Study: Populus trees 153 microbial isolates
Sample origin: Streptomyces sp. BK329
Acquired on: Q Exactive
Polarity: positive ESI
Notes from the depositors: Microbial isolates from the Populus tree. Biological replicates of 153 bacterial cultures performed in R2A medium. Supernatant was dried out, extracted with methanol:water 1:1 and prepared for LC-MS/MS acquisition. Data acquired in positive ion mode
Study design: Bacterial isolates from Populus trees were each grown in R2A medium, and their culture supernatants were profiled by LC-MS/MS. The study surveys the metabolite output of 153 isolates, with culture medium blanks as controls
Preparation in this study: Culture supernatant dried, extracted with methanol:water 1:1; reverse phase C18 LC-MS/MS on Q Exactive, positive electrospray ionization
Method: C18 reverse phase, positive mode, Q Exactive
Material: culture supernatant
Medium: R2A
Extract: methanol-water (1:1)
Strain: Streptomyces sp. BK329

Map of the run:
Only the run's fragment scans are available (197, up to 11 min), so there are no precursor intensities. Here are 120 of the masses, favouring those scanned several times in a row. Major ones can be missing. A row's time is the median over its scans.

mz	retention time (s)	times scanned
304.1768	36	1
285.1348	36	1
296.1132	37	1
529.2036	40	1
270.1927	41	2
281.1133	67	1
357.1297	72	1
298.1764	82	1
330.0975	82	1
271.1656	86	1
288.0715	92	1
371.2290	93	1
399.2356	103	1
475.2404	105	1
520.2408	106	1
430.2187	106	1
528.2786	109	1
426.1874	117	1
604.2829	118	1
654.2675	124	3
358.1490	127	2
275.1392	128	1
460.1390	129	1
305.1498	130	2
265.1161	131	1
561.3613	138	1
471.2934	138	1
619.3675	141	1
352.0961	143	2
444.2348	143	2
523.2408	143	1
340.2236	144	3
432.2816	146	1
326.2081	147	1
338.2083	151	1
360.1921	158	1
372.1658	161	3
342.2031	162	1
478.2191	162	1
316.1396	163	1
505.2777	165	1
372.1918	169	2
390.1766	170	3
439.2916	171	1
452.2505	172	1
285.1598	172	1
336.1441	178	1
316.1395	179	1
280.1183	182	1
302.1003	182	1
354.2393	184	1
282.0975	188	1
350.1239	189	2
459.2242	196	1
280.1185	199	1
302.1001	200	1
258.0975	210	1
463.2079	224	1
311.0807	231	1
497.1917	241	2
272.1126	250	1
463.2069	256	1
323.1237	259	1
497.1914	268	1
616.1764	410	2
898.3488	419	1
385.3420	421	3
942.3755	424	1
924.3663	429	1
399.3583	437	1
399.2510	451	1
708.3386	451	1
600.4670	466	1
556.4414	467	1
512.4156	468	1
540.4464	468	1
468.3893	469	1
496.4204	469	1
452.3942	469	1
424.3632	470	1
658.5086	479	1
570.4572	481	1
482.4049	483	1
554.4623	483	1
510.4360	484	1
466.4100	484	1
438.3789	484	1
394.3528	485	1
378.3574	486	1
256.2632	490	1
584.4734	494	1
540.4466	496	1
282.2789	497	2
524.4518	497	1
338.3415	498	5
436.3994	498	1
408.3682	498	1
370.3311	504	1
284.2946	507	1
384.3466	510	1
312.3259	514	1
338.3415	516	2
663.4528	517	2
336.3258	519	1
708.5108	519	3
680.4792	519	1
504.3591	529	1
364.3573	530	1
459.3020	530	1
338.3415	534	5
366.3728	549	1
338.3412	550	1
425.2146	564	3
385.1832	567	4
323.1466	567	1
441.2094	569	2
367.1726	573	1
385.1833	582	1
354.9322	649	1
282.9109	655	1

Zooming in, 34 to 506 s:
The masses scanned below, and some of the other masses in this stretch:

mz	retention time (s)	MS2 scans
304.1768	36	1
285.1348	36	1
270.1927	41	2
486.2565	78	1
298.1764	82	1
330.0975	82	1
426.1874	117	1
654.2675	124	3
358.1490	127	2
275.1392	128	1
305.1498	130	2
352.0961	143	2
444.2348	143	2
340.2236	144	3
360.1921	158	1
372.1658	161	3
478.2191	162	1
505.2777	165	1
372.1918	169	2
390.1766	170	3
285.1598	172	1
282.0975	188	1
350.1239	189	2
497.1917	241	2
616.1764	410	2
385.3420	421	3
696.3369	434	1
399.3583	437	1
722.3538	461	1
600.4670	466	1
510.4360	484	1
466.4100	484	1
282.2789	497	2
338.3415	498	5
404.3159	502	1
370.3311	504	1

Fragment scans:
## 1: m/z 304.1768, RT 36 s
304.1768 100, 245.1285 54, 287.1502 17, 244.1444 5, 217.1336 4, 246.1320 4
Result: [M+H]+ of C15H21N5O2; probably N=C(N)NCCCC1NC(=O)C(Cc2ccccc2)NC1=O or a near isomer. Likely class: Carboxylic acids and derivatives.
Peaks: 217.1336 = C13H17N2O+ (C2H5N3O lost); 244.1444 = C14H18N3O+ (CH4N2O lost); 245.1285 = C14H17N2O2+ (CH5N3 lost); 287.1502 = C15H19N4O2+ (NH3 lost); 304.1768 = C15H22N5O2+ (precursor)

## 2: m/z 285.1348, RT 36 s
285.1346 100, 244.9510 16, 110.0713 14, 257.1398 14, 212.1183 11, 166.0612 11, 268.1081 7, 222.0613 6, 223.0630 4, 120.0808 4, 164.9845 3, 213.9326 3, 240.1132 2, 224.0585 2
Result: The ion is C15H17N4O2+. Likely class: Carboxylic acids and derivatives.
Peaks: 110.0713 = C5H8N3+; 120.0808 = C8H10N+; 166.0612 = C7H8N3O2+; 212.1183 = C13H14N3+ (C2H3NO2 lost); 223.0630 = C14H9NO2+•; 224.0585 = C13H8N2O2+•; 240.1132 = C14H14N3O+ (CH3NO lost); 257.1398 = C14H17N4O+ (CO lost); 268.1081 = C15H14N3O2+ (NH3 lost); 285.1346 = C15H17N4O2+ (precursor)

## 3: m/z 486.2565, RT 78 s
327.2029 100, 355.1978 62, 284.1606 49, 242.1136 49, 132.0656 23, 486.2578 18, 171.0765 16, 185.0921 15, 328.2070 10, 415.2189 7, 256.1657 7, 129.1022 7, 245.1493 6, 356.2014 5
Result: Ion C21H36N5O8+, likely [M+H]+ of C21H35N5O8; structure open.
Peaks: 129.1022 = C6H13N2O+; 132.0656 = C5H10NO3+; 171.0765 = C7H11N2O3+; 185.0921 = C8H13N2O3+; 242.1136 = C10H16N3O4+; 245.1493 = C11H21N2O4+; 256.1657 = C12H22N3O3+; 284.1606 = C13H22N3O4+; 355.1978 = C16H27N4O5+; 415.2189 = C18H31N4O7+ (C3H5NO lost); 486.2578 = C21H36N5O8+ (precursor)

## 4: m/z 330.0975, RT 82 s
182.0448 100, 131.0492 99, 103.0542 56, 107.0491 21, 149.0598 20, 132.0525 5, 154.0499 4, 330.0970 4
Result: Best ion formula, uncertain: C17H16NO6+.
Peaks: 103.0542 = C8H7+; 107.0491 = C7H7O+; 131.0492 = C9H7O+; 149.0598 = C9H9O2+; 154.0499 = C7H8NO3+; 182.0448 = C8H8NO4+; 330.0970 = C17H16NO6+ (precursor)

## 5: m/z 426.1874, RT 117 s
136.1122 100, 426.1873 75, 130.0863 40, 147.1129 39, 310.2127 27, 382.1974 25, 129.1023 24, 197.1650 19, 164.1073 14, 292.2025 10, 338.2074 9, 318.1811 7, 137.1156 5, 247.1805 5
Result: Formula C19H27N3O8 ([M+H]+), rings plus double bonds: 8. No structure assigned.
Peaks: 129.1023 = C6H13N2O+; 130.0863 = C6H12NO2+; 136.1122 = C9H14N+; 147.1129 = C6H15N2O2+; 164.1073 = C10H14NO+; 197.1650 = C11H21N2O+; 247.1805 = C15H23N2O+; 292.2025 = C16H26N3O2+; 310.2127 = C16H28N3O3+; 318.1811 = C17H24N3O3+; 338.2074 = C17H28N3O4+ (C2O4 lost); 382.1974 = C18H28N3O6+ (CO2 lost); 426.1873 = C19H28N3O8+ (precursor)

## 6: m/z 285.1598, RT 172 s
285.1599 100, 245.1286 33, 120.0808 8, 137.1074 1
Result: The ion is C17H21N2O2+.
Peaks: 120.0808 = C8H10N+; 137.1074 = C8H13N2+; 245.1286 = C14H17N2O2+ (C3H4 lost); 285.1599 = C17H21N2O2+ (precursor)

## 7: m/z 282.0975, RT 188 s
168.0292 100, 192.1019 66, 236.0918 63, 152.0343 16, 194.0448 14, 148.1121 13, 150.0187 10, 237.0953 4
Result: Ion C13H16NO6+, likely [M+H]+ of C13H15NO6; structure open. Likely class: Carboxylic acids and derivatives.
Peaks: 148.1121 = C10H14N+; 150.0187 = C7H4NO3+; 152.0343 = C7H6NO3+; 168.0292 = C7H6NO4+; 192.1019 = C11H14NO2+ (C2H2O4 lost); 194.0448 = C9H8NO4+ (C4H8O2 lost); 236.0918 = C12H14NO4+ (CH2O2 lost)

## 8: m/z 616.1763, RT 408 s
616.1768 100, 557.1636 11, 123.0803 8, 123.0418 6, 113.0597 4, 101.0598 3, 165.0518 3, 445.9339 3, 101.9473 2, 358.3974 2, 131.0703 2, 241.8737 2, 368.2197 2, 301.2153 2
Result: Small ions: 131.0703 C6H11O3+, 123.0803 C8H11O+, 113.0597 C6H9O2+, 101.0598 C5H9O2+. Candidate ion formulas, none certain: C24H36NNaO14P+, score 0.25.

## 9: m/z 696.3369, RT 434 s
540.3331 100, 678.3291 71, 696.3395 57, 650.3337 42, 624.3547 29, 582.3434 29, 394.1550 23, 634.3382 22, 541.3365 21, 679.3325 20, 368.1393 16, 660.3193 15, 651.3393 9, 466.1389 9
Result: Formula C37H44F3N5O5 ([M+H]+), rings plus double bonds: 17. No structure assigned.
Peaks: 368.1393 = C23H18N3O2+; 624.3547 = C35H45F3N5O2+ (C2O3 lost); 650.3337 = C36H43F3N5O3+ (CH2O2 lost); 678.3291 = C37H43F3N5O4+ (H2O lost); 696.3395 = C37H45F3N5O5+ (precursor)

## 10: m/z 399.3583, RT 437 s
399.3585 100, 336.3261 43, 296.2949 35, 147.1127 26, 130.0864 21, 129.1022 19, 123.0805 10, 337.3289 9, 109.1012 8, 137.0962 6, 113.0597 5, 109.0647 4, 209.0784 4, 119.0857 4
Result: Ion C23H47N2O3+, likely [M+H]+ of C23H46N2O3; structure open. Likely class: Carboxylic acids and derivatives.
Chance of each structure for C23H46N2O3 [M+H]+: 0.13 Lys-C17:0, CCCCCCCCCCCCCCCCC(=O)NC(CCCCN)C(=O)O (in silico); 0.87 something else
Peaks: 109.0647 = C7H9O+; 109.1012 = C8H13+; 113.0597 = C6H9O2+; 119.0857 = C9H11+; 123.0805 = C8H11O+; 129.1022 = C6H13N2O+; 130.0864 = C6H12NO2+; 137.0962 = C9H13O+; 147.1127 = C6H15N2O2+; 296.2949 = C19H38NO+; 336.3261 = C22H42NO+ (CH5NO2 lost); 399.3585 = C23H47N2O3+ (precursor)

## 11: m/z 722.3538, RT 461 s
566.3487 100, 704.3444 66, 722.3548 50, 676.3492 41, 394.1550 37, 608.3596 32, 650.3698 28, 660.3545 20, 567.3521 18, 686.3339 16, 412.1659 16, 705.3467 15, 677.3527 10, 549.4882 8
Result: Ion C39H47F3N5O5+; neutral C39H46F3N5O5, RDBE 18; structure open.
Peaks: 650.3698 = C37H47F3N5O2+ (C2O3 lost); 676.3492 = C38H45F3N5O3+ (CH2O2 lost); 686.3339 = C39H43F3N5O3+ (2 H2O lost); 704.3444 = C39H45F3N5O4+ (H2O lost); 722.3548 = C39H47F3N5O5+ (precursor)

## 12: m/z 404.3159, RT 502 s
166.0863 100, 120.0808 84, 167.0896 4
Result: Phe-C16:0, C25H41NO3, [M+H]+, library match (level 2). SMILES CCCCCCCCCCCCCCCC(=O)NC(Cc1ccccc1)C(=O)O The isomer FA 16:0 amide of phenylalanine fits about as well.
Peaks: 120.0808 = C8H10N+; 166.0863 = C9H12NO2+

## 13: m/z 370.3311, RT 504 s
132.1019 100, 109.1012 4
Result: Ion C22H44NO3+, likely [M+H]+ of C22H43NO3; structure open. Likely class: Carboxylic acids and derivatives. A better scan would help confirm this.
Peaks: 109.1012 = C8H13+; 132.1019 = C6H14NO2+

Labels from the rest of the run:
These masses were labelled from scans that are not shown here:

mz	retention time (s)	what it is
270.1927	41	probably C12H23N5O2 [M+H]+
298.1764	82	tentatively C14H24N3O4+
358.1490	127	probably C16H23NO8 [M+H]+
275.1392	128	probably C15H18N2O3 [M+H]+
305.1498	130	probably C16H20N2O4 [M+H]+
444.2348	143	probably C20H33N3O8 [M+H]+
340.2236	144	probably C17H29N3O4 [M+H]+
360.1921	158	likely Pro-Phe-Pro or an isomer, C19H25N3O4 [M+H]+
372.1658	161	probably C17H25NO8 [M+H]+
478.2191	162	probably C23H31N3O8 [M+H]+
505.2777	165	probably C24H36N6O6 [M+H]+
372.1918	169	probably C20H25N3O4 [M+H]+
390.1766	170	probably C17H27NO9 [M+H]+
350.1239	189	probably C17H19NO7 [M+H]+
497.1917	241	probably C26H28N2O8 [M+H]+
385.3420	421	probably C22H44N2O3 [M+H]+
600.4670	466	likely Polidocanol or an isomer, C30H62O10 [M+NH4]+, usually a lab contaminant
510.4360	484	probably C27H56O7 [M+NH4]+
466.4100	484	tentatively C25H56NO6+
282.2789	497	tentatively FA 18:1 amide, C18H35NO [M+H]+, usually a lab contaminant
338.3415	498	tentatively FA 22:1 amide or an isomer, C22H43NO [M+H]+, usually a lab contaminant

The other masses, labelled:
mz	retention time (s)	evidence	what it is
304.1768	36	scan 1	likely N=C(N)NCCCC1NC(=O)C(Cc2ccccc2)NC1=O or an isomer, C15H21N5O2 [M+H]+
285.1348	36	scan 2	C15H17N4O2+
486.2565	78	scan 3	probably C21H35N5O8 [M+H]+
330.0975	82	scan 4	tentatively C17H16NO6+
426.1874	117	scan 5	probably C19H27N3O8 [M+H]+
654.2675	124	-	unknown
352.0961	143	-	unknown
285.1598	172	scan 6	C17H21N2O2+
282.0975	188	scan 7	probably C13H15NO6 [M+H]+
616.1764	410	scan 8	unknown
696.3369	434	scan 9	probably C37H44F3N5O5 [M+H]+
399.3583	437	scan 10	probably C23H46N2O3 [M+H]+
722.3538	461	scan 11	C39H47F3N5O5+
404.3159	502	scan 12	putatively Phe-C16:0 or an isomer, C25H41NO3 [M+H]+
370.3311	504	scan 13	probably C22H43NO3 [M+H]+